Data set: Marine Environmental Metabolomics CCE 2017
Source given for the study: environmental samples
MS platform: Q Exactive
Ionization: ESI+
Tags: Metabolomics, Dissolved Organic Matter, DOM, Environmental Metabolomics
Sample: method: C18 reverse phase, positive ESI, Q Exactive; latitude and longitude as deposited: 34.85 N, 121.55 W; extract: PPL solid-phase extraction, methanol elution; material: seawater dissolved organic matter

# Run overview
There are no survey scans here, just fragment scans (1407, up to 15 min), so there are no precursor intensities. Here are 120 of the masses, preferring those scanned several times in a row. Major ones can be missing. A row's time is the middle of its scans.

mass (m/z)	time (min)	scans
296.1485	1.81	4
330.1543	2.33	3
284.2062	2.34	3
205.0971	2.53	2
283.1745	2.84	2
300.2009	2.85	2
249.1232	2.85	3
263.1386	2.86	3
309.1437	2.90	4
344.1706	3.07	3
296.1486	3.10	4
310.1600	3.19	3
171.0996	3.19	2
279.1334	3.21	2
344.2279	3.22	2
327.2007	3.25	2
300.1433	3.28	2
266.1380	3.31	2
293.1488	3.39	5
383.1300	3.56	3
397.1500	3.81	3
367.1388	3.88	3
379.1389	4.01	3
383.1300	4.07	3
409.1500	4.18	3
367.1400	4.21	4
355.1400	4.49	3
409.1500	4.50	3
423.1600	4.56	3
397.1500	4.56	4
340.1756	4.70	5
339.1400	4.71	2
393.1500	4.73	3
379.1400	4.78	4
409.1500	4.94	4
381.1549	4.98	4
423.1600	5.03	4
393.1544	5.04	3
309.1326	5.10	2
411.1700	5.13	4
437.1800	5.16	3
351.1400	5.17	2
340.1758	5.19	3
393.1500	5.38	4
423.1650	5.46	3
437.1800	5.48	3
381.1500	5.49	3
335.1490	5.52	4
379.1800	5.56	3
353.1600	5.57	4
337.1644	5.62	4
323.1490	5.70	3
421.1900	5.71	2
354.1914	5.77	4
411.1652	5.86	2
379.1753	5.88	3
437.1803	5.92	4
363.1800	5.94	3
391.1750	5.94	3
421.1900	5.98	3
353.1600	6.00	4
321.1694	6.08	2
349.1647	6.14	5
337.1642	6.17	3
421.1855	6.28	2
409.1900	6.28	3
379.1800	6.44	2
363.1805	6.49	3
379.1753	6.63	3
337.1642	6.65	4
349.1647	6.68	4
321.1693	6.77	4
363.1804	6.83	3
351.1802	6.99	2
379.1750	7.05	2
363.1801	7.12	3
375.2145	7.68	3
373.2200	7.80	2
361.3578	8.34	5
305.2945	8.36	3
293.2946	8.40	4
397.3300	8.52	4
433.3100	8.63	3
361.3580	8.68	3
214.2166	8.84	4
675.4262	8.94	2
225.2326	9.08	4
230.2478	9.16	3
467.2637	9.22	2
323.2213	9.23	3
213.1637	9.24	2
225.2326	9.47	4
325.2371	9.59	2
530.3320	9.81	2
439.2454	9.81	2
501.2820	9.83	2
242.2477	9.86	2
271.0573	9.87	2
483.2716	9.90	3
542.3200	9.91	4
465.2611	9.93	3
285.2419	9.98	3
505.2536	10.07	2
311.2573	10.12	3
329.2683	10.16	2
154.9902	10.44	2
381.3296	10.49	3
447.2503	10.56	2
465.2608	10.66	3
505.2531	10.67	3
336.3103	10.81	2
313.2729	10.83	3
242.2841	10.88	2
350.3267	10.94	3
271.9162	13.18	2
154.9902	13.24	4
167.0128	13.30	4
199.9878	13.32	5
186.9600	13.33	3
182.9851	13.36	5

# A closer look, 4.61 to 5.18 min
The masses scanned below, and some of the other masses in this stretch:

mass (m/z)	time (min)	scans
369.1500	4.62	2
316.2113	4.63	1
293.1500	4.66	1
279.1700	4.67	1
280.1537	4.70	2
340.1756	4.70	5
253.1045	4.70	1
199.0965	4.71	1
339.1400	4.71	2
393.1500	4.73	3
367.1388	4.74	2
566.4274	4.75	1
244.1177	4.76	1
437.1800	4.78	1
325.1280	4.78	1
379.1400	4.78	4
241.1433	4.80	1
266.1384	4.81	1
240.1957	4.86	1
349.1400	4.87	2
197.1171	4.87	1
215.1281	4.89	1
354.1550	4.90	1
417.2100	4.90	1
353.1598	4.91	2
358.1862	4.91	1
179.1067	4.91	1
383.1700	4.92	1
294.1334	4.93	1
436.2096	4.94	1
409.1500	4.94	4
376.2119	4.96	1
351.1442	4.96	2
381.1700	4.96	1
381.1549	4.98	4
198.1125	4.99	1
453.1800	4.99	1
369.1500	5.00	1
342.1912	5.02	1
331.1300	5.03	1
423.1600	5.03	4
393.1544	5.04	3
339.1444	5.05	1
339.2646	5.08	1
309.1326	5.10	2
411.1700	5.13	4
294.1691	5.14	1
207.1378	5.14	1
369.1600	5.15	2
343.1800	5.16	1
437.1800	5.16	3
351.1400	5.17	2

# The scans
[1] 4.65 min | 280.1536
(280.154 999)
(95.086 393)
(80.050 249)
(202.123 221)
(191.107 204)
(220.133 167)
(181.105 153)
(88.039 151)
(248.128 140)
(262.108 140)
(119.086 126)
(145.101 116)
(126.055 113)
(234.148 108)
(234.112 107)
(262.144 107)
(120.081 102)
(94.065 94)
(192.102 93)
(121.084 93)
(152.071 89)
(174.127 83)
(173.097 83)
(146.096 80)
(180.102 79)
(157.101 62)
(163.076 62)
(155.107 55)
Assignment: The ion is C15H22NO4+.
Annotated peaks:
- m/z 80.050 C5H6N+
- m/z 88.039 C3H6NO2+
- m/z 94.065 C6H8N+
- m/z 95.086 C7H11+
- m/z 119.086 C9H11+
- m/z 120.081 C8H10N+
- m/z 126.055 C6H8NO2+
- m/z 146.096 C10H12N+
- m/z 152.071 C8H10NO2+
- m/z 155.107 C9H15O2+
- m/z 157.101 C12H13+
- m/z 163.076 C10H11O2+
- m/z 173.097 C12H13O+
- m/z 174.127 C12H16N+
- m/z 180.102 C10H14NO2+
- m/z 191.107 C12H15O2+ loss of C3H7NO2
- m/z 192.102 C11H14NO2+ loss of C4H8O2
- m/z 202.123 C13H16NO+ loss of C2H6O3
- m/z 220.133 C13H18NO2+ loss of C2H4O2
- m/z 234.112 C13H16NO3+ loss of C2H6O
- m/z 234.148 C14H20NO2+ loss of CH2O2
- m/z 248.128 C14H18NO3+ loss of CH4O
- m/z 262.144 C15H20NO3+ loss of H2O
- m/z 280.154 precursor

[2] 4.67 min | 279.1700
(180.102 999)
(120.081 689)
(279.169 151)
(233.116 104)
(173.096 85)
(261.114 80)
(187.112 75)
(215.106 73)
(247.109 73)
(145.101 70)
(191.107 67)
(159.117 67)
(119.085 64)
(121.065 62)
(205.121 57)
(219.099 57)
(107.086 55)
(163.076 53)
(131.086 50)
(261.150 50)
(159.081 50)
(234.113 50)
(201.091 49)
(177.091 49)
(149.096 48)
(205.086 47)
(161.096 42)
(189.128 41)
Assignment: Likely formula C15H22N2O3 ([M+H]+, ion C15H23N2O3+). Likely class: Carboxylic acids and derivatives.
Annotated peaks:
- m/z 107.086 C8H11+
- m/z 119.085 C9H11+
- m/z 120.081 C8H10N+
- m/z 121.065 C8H9O+
- m/z 131.086 C10H11+
- m/z 149.096 C10H13O+
- m/z 159.081 C11H11O+
- m/z 159.117 C12H15+
- m/z 161.096 C11H13O+
- m/z 163.076 C10H11O2+
- m/z 173.096 C12H13O+
- m/z 177.091 C11H13O2+
- m/z 180.102 C10H14NO2+ loss of C5H9NO
- m/z 187.112 C13H15O+ loss of C2H8N2O2
- m/z 189.128 C13H17O+ loss of C2H6N2O2
- m/z 191.107 C12H15O2+ loss of C3H8N2O
- m/z 201.091 C13H13O2+
- m/z 205.086 C12H13O3+ loss of C3H10N2
- m/z 215.106 C14H15O2+
- m/z 234.113 C13H16NO3+ loss of C2H7N
- m/z 279.169 precursor

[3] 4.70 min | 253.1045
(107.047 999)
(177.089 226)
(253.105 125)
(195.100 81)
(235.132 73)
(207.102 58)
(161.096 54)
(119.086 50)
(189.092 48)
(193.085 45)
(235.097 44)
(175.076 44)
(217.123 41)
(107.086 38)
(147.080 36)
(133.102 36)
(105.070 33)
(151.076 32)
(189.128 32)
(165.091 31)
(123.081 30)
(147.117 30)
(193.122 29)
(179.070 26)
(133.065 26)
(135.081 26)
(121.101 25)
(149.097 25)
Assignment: The ion is C11H18NaO5+. Another ion of the same compound would help confirm this.
Annotated peaks:
- m/z 107.047 C5H8NaO+
- m/z 119.086 C9H11+
- m/z 161.096 C11H13O+
- m/z 175.076 C11H11O2+
- m/z 177.089 C9H14NaO2+ loss of C2H4O3
- m/z 193.085 C11H13O3+
- m/z 195.100 C9H16NaO3+ loss of C2H2O2
- m/z 253.105 precursor

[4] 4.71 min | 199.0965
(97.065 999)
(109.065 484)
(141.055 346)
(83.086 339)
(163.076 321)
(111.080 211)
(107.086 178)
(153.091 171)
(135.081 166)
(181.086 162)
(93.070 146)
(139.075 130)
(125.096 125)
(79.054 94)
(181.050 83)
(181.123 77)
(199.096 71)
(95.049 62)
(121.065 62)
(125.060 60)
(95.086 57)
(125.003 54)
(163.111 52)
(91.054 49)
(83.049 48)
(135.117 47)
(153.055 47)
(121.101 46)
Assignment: Likely formula C10H14O4 ([M+H]+, ion C10H15O4+).
Annotated peaks:
- m/z 79.054 C6H7+
- m/z 83.049 C5H7O+
- m/z 83.086 C6H11+
- m/z 91.054 C7H7+
- m/z 93.070 C7H9+
- m/z 95.049 C6H7O+
- m/z 95.086 C7H11+
- m/z 97.065 C6H9O+
- m/z 107.086 C8H11+ loss of C2H4O4
- m/z 109.065 C7H9O+ loss of C3H6O3
- m/z 111.080 C7H11O+ loss of C3H4O3
- m/z 121.065 C8H9O+ loss of C2H6O3
- m/z 121.101 C9H13+ loss of CH2O4
- m/z 125.060 C7H9O2+ loss of C3H6O2
- m/z 125.096 C8H13O+ loss of C2H2O3
- m/z 135.081 C9H11O+ loss of CH2O2 + H2O
- m/z 139.075 C8H11O2+ loss of C2H4O2
- m/z 141.055 C7H9O3+ loss of C3H6O
- m/z 153.055 C8H9O3+ loss of C2H6O
- m/z 153.091 C9H13O2+ loss of CH2O2
- m/z 163.076 C10H11O2+ loss of 2 H2O
- m/z 181.086 C10H13O3+ loss of H2O
- m/z 199.096 precursor

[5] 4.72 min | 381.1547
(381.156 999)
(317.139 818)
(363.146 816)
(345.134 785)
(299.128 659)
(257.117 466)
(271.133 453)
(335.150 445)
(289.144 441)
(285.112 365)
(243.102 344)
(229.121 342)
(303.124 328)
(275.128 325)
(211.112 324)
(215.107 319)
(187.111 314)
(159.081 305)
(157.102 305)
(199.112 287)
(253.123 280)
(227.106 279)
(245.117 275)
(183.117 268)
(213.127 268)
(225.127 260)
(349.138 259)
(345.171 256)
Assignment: Likely formula C19H24O8 ([M+H]+, ion C19H25O8+).
Annotated peaks:
- m/z 157.102 C12H13+
- m/z 159.081 C11H11O+
- m/z 183.117 C14H15+
- m/z 187.111 C13H15O+
- m/z 199.112 C14H15O+
- m/z 211.112 C15H15O+
- m/z 213.127 C15H17O+
- m/z 215.107 C14H15O2+
- m/z 225.127 C16H17O+
- m/z 227.106 C15H15O2+
- m/z 243.102 C15H15O3+
- m/z 245.117 C15H17O3+
- m/z 253.123 C17H17O2+
- m/z 257.117 C16H17O3+
- m/z 271.133 C17H19O3+
- m/z 275.128 C16H19O4+
- m/z 285.112 C17H17O4+
- m/z 289.144 C17H21O4+ loss of C2H4O4
- m/z 299.128 C18H19O4+
- m/z 303.124 C17H19O5+ loss of C2H6O3
- m/z 317.139 C18H21O5+ loss of CH2O2 + H2O
- m/z 335.150 C18H23O6+ loss of CH2O2
- m/z 345.134 C19H21O6+ loss of 2 H2O
- m/z 381.156 precursor

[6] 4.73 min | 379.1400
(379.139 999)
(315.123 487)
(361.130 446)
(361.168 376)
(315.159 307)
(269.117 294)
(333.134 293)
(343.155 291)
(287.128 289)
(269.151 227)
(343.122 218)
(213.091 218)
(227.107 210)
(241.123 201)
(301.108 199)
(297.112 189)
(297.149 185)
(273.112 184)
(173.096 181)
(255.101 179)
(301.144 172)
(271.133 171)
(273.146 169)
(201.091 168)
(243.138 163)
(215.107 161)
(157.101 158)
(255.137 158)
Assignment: The ion is C19H23O8+.
Annotated peaks:
- m/z 157.101 C12H13+
- m/z 173.096 C12H13O+
- m/z 201.091 C13H13O2+
- m/z 213.091 C14H13O2+
- m/z 215.107 C14H15O2+
- m/z 227.107 C15H15O2+
- m/z 241.123 C16H17O2+
- m/z 243.138 C16H19O2+
- m/z 255.101 C16H15O3+
- m/z 269.117 C17H17O3+
- m/z 271.133 C17H19O3+
- m/z 273.112 C16H17O4+
- m/z 287.128 C17H19O4+ loss of C2H4O4
- m/z 297.112 C18H17O4+
- m/z 301.108 C17H17O5+ loss of C2H6O3
- m/z 301.144 C18H21O4+ loss of CH2O4
- m/z 315.123 C18H19O5+ loss of CH2O2 + H2O
- m/z 333.134 C18H21O6+ loss of CH2O2
- m/z 361.130 C19H21O7+ loss of H2O
- m/z 379.139 precursor

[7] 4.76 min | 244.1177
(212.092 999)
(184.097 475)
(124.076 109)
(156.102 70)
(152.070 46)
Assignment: Likely formula C11H17NO5 ([M+H]+, ion C11H18NO5+).
Annotated peaks:
- m/z 124.076 C7H10NO+
- m/z 152.070 C8H10NO2+ loss of C3H8O3
- m/z 156.102 C8H14NO2+ loss of C3H4O3
- m/z 184.097 C9H14NO3+ loss of C2H4O2
- m/z 212.092 C10H14NO4+ loss of CH4O

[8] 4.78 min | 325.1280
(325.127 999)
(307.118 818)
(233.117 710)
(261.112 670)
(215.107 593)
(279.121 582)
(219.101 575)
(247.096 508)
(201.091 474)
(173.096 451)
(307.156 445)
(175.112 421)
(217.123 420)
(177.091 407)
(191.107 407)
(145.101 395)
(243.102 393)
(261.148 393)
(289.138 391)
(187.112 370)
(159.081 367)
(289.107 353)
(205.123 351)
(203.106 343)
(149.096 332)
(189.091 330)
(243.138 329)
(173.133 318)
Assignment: Likely formula C16H20O7 ([M+H]+, ion C16H21O7+).
Annotated peaks:
- m/z 149.096 C10H13O+
- m/z 159.081 C11H11O+
- m/z 173.096 C12H13O+
- m/z 173.133 C13H17+
- m/z 175.112 C12H15O+
- m/z 177.091 C11H13O2+
- m/z 187.112 C13H15O+
- m/z 189.091 C12H13O2+
- m/z 191.107 C12H15O2+
- m/z 201.091 C13H13O2+
- m/z 203.106 C13H15O2+
- m/z 205.123 C13H17O2+
- m/z 215.107 C14H15O2+
- m/z 217.123 C14H17O2+
- m/z 219.101 C13H15O3+
- m/z 233.117 C14H17O3+ loss of C2H4O4
- m/z 243.102 C15H15O3+
- m/z 247.096 C14H15O4+ loss of C2H6O3
- m/z 261.112 C15H17O4+ loss of CH2O2 + H2O
- m/z 289.107 C16H17O5+ loss of 2 H2O
- m/z 307.118 C16H19O6+ loss of H2O
- m/z 325.127 precursor

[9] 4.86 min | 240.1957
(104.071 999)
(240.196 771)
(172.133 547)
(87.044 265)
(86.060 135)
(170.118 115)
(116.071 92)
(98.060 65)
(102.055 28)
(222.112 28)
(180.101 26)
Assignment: Likely formula C14H25NO2 ([M+H]+, ion C14H26NO2+).
Possible structures for C14H25NO2 [M+H]+ (probability):
- 11% CC(C)=CCN(CC=C(C)C)CCCC(=O)O (in silico)
- 89% none of these
Annotated peaks:
- m/z 86.060 C4H8NO+
- m/z 87.044 C4H7O2+
- m/z 98.060 C5H8NO+
- m/z 104.071 C4H10NO2+
- m/z 116.071 C5H10NO2+
- m/z 170.118 C9H16NO2+ loss of C5H10
- m/z 172.133 C9H18NO2+ loss of C5H8
- m/z 240.196 precursor

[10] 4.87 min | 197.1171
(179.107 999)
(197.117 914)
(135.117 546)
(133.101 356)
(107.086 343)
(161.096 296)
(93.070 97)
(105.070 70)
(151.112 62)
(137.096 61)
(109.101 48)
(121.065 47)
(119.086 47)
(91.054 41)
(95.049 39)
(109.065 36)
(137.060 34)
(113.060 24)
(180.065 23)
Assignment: Putatively Loliolide (C11H16O3, [M+H]+): OC1CC(C)(C)C2=CC(=O)OC2(C)C1.
Annotated peaks:
- m/z 91.054 C7H7+
- m/z 93.070 C7H9+
- m/z 95.049 C6H7O+
- m/z 105.070 C8H9+ loss of C3H8O3
- m/z 107.086 C8H11+ loss of C3H6O3
- m/z 109.065 C7H9O+ loss of C4H8O2
- m/z 109.101 C8H13+ loss of C3H4O3
- m/z 113.060 C6H9O2+ loss of C5H8O
- m/z 119.086 C9H11+ loss of C2H6O3
- m/z 121.065 C8H9O+ loss of C3H8O2
- m/z 133.101 C10H13+ loss of CH2O2 + H2O
- m/z 135.117 C10H15+ loss of CH2O3
- m/z 137.060 C8H9O2+ loss of C3H8O
- m/z 137.096 C9H13O+ loss of C2H4O2
- m/z 151.112 C10H15O+ loss of CH2O2
- m/z 161.096 C11H13O+ loss of 2 H2O
- m/z 179.107 C11H15O2+ loss of H2O
- m/z 197.117 precursor

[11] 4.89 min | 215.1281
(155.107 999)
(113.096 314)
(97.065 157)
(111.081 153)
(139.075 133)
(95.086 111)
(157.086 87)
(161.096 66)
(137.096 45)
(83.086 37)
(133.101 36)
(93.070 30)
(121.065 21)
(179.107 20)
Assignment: The ion is C11H19O4+.
Annotated peaks:
- m/z 95.086 C7H11+
- m/z 97.065 C6H9O+
- m/z 111.081 C7H11O+
- m/z 113.096 C7H13O+
- m/z 137.096 C9H13O+ loss of C2H6O3
- m/z 139.075 C8H11O2+ loss of C3H8O2
- m/z 155.107 C9H15O2+ loss of C2H4O2
- m/z 157.086 C8H13O3+ loss of C3H6O
- m/z 161.096 C11H13O+ loss of 3 H2O

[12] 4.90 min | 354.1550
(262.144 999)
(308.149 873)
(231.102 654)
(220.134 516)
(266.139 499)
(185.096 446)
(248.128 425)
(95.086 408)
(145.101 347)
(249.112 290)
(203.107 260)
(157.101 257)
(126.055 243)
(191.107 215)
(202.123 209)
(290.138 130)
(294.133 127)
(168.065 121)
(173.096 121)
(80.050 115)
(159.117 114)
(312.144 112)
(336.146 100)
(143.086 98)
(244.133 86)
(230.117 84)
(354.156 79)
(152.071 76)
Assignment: The ion is C17H24NO7+.
Annotated peaks:
- m/z 80.050 C5H6N+
- m/z 95.086 C7H11+
- m/z 126.055 C6H8NO2+
- m/z 143.086 C11H11+
- m/z 152.071 C8H10NO2+
- m/z 157.101 C12H13+
- m/z 159.117 C12H15+
- m/z 168.065 C8H10NO3+
- m/z 173.096 C12H13O+
- m/z 185.096 C13H13O+
- m/z 191.107 C12H15O2+
- m/z 202.123 C13H16NO+
- m/z 203.107 C13H15O2+
- m/z 220.134 C13H18NO2+
- m/z 230.117 C14H16NO2+
- m/z 231.102 C14H15O3+
- m/z 244.133 C15H18NO2+
- m/z 248.128 C14H18NO3+
- m/z 249.112 C14H17O4+
- m/z 262.144 C15H20NO3+ loss of C2H4O4
- m/z 266.139 C14H20NO4+ loss of C3H4O3
- m/z 290.138 C16H20NO4+ loss of CH2O2 + H2O
- m/z 294.133 C15H20NO5+ loss of C2H4O2
- m/z 308.149 C16H22NO5+ loss of CH2O2
- m/z 312.144 C15H22NO6+ loss of C2H2O
- m/z 336.146 C17H22NO6+ loss of H2O
- m/z 354.156 precursor

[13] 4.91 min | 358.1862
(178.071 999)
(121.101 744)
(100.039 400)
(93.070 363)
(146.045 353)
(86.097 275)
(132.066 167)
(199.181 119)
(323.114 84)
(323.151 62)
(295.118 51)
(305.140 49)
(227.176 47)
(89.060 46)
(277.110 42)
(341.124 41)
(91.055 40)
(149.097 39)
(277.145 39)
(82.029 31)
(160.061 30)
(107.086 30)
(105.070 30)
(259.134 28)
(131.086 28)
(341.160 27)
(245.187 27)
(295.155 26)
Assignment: The ion is C17H28NO7+.
Annotated peaks:
- m/z 86.097 C5H12N+
- m/z 89.060 C4H9O2+
- m/z 93.070 C7H9+
- m/z 100.039 C4H6NO2+
- m/z 121.101 C9H13+
- m/z 132.066 C5H10NO3+
- m/z 146.045 C5H8NO4+
- m/z 178.071 C6H12NO5+
- m/z 295.118 C15H19O6+
- m/z 305.140 C17H21O5+ loss of 2 H2O + NH3

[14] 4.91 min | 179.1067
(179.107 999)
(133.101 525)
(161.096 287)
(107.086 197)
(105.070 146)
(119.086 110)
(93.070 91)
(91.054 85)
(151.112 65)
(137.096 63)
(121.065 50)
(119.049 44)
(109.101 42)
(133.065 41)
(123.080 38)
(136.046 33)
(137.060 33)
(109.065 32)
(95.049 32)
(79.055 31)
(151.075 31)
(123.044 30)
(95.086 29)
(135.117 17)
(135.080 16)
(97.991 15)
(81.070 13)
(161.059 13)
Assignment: Comes out with scan 10, and together they fit one molecule, C11H16O3, as [M+H]+ there and [M+H-H2O]+ here. So this ion is probably C11H15O2+.
Annotated peaks:
- m/z 79.055 C6H7+
- m/z 91.054 C7H7+ loss of C4H8O2
- m/z 93.070 C7H9+ loss of C4H6O2
- m/z 95.049 C6H7O+ loss of C5H8O
- m/z 95.086 C7H11+ loss of C4H4O2
- m/z 105.070 C8H9+ loss of C3H6O2
- m/z 107.086 C8H11+ loss of C3H4O2
- m/z 109.065 C7H9O+ loss of C4H6O
- m/z 109.101 C8H13+ loss of C3H2O2
- m/z 119.049 C8H7O+ loss of C3H8O
- m/z 119.086 C9H11+ loss of C2H4O2
- m/z 121.065 C8H9O+ loss of C3H6O
- m/z 123.044 C7H7O2+ loss of C4H8
- m/z 123.080 C8H11O+ loss of C3H4O
- m/z 133.065 C9H9O+ loss of C2H6O
- m/z 133.101 C10H13+ loss of CH2O2
- m/z 137.060 C8H9O2+ loss of C3H6
- m/z 137.096 C9H13O+ loss of C2H2O
- m/z 151.075 C9H11O2+ loss of C2H4
- m/z 151.112 C10H15O+ loss of CO
- m/z 161.096 C11H13O+ loss of H2O
- m/z 179.107 precursor

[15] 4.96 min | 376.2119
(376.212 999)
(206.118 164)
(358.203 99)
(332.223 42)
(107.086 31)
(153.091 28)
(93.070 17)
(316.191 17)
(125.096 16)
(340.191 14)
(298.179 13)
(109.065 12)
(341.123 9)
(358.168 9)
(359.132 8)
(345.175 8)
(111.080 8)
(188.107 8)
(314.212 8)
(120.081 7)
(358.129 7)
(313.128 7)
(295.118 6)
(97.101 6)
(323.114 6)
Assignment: The ion is C21H30NO5+.
Annotated peaks:
- m/z 93.070 C7H9+
- m/z 107.086 C8H11+
- m/z 109.065 C7H9O+
- m/z 111.080 C7H11O+
- m/z 120.081 C8H10N+
- m/z 125.096 C8H13O+
- m/z 153.091 C9H13O2+
- m/z 188.107 C12H14NO+
- m/z 206.118 C12H16NO2+
- m/z 298.179 C19H24NO2+ loss of C2H6O3
- m/z 314.212 C20H28NO2+ loss of CH2O3
- m/z 316.191 C19H26NO3+ loss of C2H4O2
- m/z 332.223 C20H30NO3+ loss of CO2
- m/z 340.191 C21H26NO3+ loss of 2 H2O
- m/z 358.203 C21H28NO4+ loss of H2O
- m/z 376.212 precursor

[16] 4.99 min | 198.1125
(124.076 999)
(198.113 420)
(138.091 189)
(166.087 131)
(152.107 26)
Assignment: Likely formula C10H15NO3 ([M+H]+, ion C10H16NO3+).
Annotated peaks:
- m/z 124.076 C7H10NO+ loss of C3H6O2
- m/z 138.091 C8H12NO+ loss of C2H4O2
- m/z 166.087 C9H12NO2+ loss of CH4O
- m/z 198.113 precursor

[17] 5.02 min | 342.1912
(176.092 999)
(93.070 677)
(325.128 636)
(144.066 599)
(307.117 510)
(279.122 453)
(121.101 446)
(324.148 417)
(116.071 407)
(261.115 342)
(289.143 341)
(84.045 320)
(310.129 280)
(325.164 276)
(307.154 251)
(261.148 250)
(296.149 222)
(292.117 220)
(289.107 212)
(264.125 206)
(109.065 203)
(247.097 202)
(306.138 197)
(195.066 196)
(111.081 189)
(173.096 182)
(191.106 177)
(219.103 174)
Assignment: Ion formula probably C17H28NO6+.
Annotated peaks:
- m/z 93.070 C7H9+
- m/z 109.065 C7H9O+
- m/z 111.081 C7H11O+
- m/z 121.101 C9H13+
- m/z 173.096 C12H13O+
- m/z 176.092 C7H14NO4+
- m/z 191.106 C12H15O2+
- m/z 195.066 C10H11O4+
- m/z 247.097 C14H15O4+
- m/z 261.148 C16H21O3+
- m/z 279.122 C15H19O5+
- m/z 289.143 C17H21O4+ loss of 2 H2O + NH3
- m/z 296.149 C15H22NO5+ loss of C2H6O
- m/z 307.154 C17H23O5+ loss of H2O + NH3
- m/z 325.164 C17H25O6+ loss of NH3

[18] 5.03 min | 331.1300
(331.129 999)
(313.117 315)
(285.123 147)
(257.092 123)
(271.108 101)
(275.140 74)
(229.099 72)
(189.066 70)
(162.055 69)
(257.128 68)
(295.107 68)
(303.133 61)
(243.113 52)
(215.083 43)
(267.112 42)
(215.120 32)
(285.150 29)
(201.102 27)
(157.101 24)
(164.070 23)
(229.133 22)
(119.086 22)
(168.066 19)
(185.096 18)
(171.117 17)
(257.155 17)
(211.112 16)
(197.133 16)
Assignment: The ion is C17H19N2O5+.
Annotated peaks:
- m/z 119.086 C9H11+
- m/z 157.101 C12H13+
- m/z 162.055 C9H8NO2+
- m/z 164.070 C9H10NO2+
- m/z 168.066 C8H10NO3+
- m/z 171.117 C13H15+
- m/z 185.096 C13H13O+
- m/z 189.066 C10H9N2O2+
- m/z 197.133 C15H17+
- m/z 201.102 C12H13N2O+
- m/z 211.112 C15H15O+
- m/z 229.133 C14H17N2O+
- m/z 243.113 C14H15N2O2+ loss of C3H4O3
- m/z 257.092 C14H13N2O3+ loss of C3H6O2
- m/z 257.128 C15H17N2O2+ loss of C2H2O3
- m/z 267.112 C16H15N2O2+ loss of CH2O2 + H2O
- m/z 271.108 C15H15N2O3+ loss of C2H4O2
- m/z 275.140 C15H19N2O3+ loss of C2O2
- m/z 285.123 C16H17N2O3+ loss of CH2O2
- m/z 295.107 C17H15N2O3+ loss of 2 H2O
- m/z 303.133 C16H19N2O4+ loss of CO
- m/z 313.117 C17H17N2O4+ loss of H2O
- m/z 331.129 precursor

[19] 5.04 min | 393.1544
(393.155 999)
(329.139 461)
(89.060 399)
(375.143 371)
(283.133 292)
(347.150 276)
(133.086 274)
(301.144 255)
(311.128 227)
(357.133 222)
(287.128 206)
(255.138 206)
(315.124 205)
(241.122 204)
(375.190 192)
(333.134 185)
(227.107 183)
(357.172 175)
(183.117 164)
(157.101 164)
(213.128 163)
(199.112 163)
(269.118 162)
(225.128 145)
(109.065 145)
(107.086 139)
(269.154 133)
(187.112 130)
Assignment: The ion is C20H25O8+.
Annotated peaks:
- m/z 89.060 C4H9O2+
- m/z 107.086 C8H11+
- m/z 109.065 C7H9O+
- m/z 133.086 C6H13O3+
- m/z 157.101 C12H13+
- m/z 183.117 C14H15+
- m/z 187.112 C13H15O+
- m/z 199.112 C14H15O+
- m/z 213.128 C15H17O+
- m/z 225.128 C16H17O+
- m/z 227.107 C15H15O2+
- m/z 241.122 C16H17O2+
- m/z 255.138 C17H19O2+
- m/z 269.118 C17H17O3+
- m/z 269.154 C18H21O2+
- m/z 283.133 C18H19O3+
- m/z 287.128 C17H19O4+
- m/z 301.144 C18H21O4+ loss of C2H4O4
- m/z 311.128 C19H19O4+
- m/z 315.124 C18H19O5+ loss of C2H6O3
- m/z 329.139 C19H21O5+ loss of CH2O2 + H2O
- m/z 333.134 C18H21O6+ loss of C2H4O2
- m/z 347.150 C19H23O6+ loss of CH2O2
- m/z 357.133 C20H21O6+ loss of 2 H2O
- m/z 375.143 C20H23O7+ loss of H2O
- m/z 393.155 precursor

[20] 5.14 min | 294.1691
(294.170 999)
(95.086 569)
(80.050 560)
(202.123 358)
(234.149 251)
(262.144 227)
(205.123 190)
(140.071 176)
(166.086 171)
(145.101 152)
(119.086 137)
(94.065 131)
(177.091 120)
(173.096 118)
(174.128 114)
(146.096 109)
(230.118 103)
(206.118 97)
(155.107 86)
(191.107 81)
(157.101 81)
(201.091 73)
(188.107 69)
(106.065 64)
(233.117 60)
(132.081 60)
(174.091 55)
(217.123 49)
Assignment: The ion is C16H24NO4+.
Annotated peaks:
- m/z 80.050 C5H6N+
- m/z 94.065 C6H8N+
- m/z 95.086 C7H11+
- m/z 106.065 C7H8N+
- m/z 119.086 C9H11+
- m/z 132.081 C9H10N+
- m/z 140.071 C7H10NO2+
- m/z 146.096 C10H12N+
- m/z 155.107 C9H15O2+
- m/z 157.101 C12H13+
- m/z 166.086 C9H12NO2+
- m/z 173.096 C12H13O+
- m/z 174.091 C11H12NO+
- m/z 174.128 C12H16N+
- m/z 177.091 C11H13O2+
- m/z 188.107 C12H14NO+
- m/z 191.107 C12H15O2+
- m/z 201.091 C13H13O2+
- m/z 202.123 C13H16NO+ loss of C3H8O3
- m/z 205.123 C13H17O2+ loss of C3H7NO2
- m/z 206.118 C12H16NO2+ loss of C4H8O2
- m/z 217.123 C14H17O2+ loss of C2H7NO2
- m/z 230.118 C14H16NO2+
- m/z 233.117 C14H17O3+ loss of C2H7NO
- m/z 234.149 C14H20NO2+ loss of C2H4O2
- m/z 262.144 C15H20NO3+ loss of CH4O
- m/z 294.170 precursor

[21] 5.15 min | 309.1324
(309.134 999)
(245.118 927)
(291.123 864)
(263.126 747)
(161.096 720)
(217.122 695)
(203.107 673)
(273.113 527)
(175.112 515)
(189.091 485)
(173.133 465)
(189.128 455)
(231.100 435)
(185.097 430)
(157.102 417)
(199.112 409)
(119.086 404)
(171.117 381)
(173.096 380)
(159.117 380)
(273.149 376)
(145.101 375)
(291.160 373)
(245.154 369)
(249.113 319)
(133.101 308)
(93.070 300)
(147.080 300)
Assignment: Likely formula C16H20O6 ([M+H]+, ion C16H21O6+).
Annotated peaks:
- m/z 93.070 C7H9+
- m/z 119.086 C9H11+
- m/z 133.101 C10H13+
- m/z 147.080 C10H11O+
- m/z 157.102 C12H13+
- m/z 159.117 C12H15+
- m/z 161.096 C11H13O+
- m/z 171.117 C13H15+
- m/z 173.096 C12H13O+
- m/z 173.133 C13H17+
- m/z 175.112 C12H15O+
- m/z 185.097 C13H13O+
- m/z 189.091 C12H13O2+
- m/z 189.128 C13H17O+
- m/z 199.112 C14H15O+
- m/z 203.107 C13H15O2+
- m/z 217.122 C14H17O2+ loss of C2H4O4
- m/z 245.118 C15H17O3+ loss of CH2O2 + H2O
- m/z 249.113 C14H17O4+ loss of C2H4O2
- m/z 273.113 C16H17O4+ loss of 2 H2O
- m/z 291.123 C16H19O5+ loss of H2O
- m/z 309.134 precursor

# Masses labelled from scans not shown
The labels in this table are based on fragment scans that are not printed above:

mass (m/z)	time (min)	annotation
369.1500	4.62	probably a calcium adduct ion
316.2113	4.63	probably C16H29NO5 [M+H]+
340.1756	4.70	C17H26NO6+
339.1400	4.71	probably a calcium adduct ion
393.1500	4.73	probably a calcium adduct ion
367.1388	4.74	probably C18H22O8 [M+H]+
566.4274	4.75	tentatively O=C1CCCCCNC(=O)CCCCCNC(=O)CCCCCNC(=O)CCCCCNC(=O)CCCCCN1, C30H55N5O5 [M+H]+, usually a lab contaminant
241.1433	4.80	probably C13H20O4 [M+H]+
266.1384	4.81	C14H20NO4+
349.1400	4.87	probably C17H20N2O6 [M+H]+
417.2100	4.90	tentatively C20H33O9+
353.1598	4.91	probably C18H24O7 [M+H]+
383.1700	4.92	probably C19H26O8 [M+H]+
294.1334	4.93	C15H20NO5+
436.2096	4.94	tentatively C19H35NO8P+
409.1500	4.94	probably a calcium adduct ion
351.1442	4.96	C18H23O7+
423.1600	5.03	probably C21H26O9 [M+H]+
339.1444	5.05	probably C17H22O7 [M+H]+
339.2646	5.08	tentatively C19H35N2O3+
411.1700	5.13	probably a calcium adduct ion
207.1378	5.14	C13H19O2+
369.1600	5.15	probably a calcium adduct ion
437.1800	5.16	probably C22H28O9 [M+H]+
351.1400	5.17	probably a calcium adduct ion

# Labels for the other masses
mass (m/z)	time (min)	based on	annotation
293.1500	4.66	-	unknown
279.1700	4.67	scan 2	probably C15H22N2O3 [M+H]+
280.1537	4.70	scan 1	C15H22NO4+
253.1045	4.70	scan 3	probably C11H18NaO5+
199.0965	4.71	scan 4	probably C10H14O4 [M+H]+
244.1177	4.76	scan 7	probably C11H17NO5 [M+H]+
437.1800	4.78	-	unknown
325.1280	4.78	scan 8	probably C16H20O7 [M+H]+
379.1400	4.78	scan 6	C19H23O8+
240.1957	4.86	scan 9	probably C14H25NO2 [M+H]+
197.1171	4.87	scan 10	putatively Loliolide, C11H16O3 [M+H]+
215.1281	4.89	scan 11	C11H19O4+
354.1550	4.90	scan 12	C17H24NO7+
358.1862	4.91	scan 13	C17H28NO7+
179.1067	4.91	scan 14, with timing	probably [M+H-H2O]+ of the molecule that gives 197.1171 (putatively Loliolide)
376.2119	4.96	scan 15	C21H30NO5+
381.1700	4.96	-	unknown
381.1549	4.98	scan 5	probably C19H24O8 [M+H]+
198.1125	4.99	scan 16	probably C10H15NO3 [M+H]+
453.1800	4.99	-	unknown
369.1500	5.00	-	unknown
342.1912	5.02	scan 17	tentatively C17H28NO6+
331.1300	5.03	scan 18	C17H19N2O5+
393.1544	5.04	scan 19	C20H25O8+
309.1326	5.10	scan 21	probably C16H20O6 [M+H]+
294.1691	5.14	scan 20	C16H24NO4+
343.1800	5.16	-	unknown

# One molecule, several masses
- At 4.87 min, 2 masses probably come from one molecule, putatively Loliolide (C11H16O3): 197.1171 [M+H]+ and 179.1067 [M+H-H2O]+.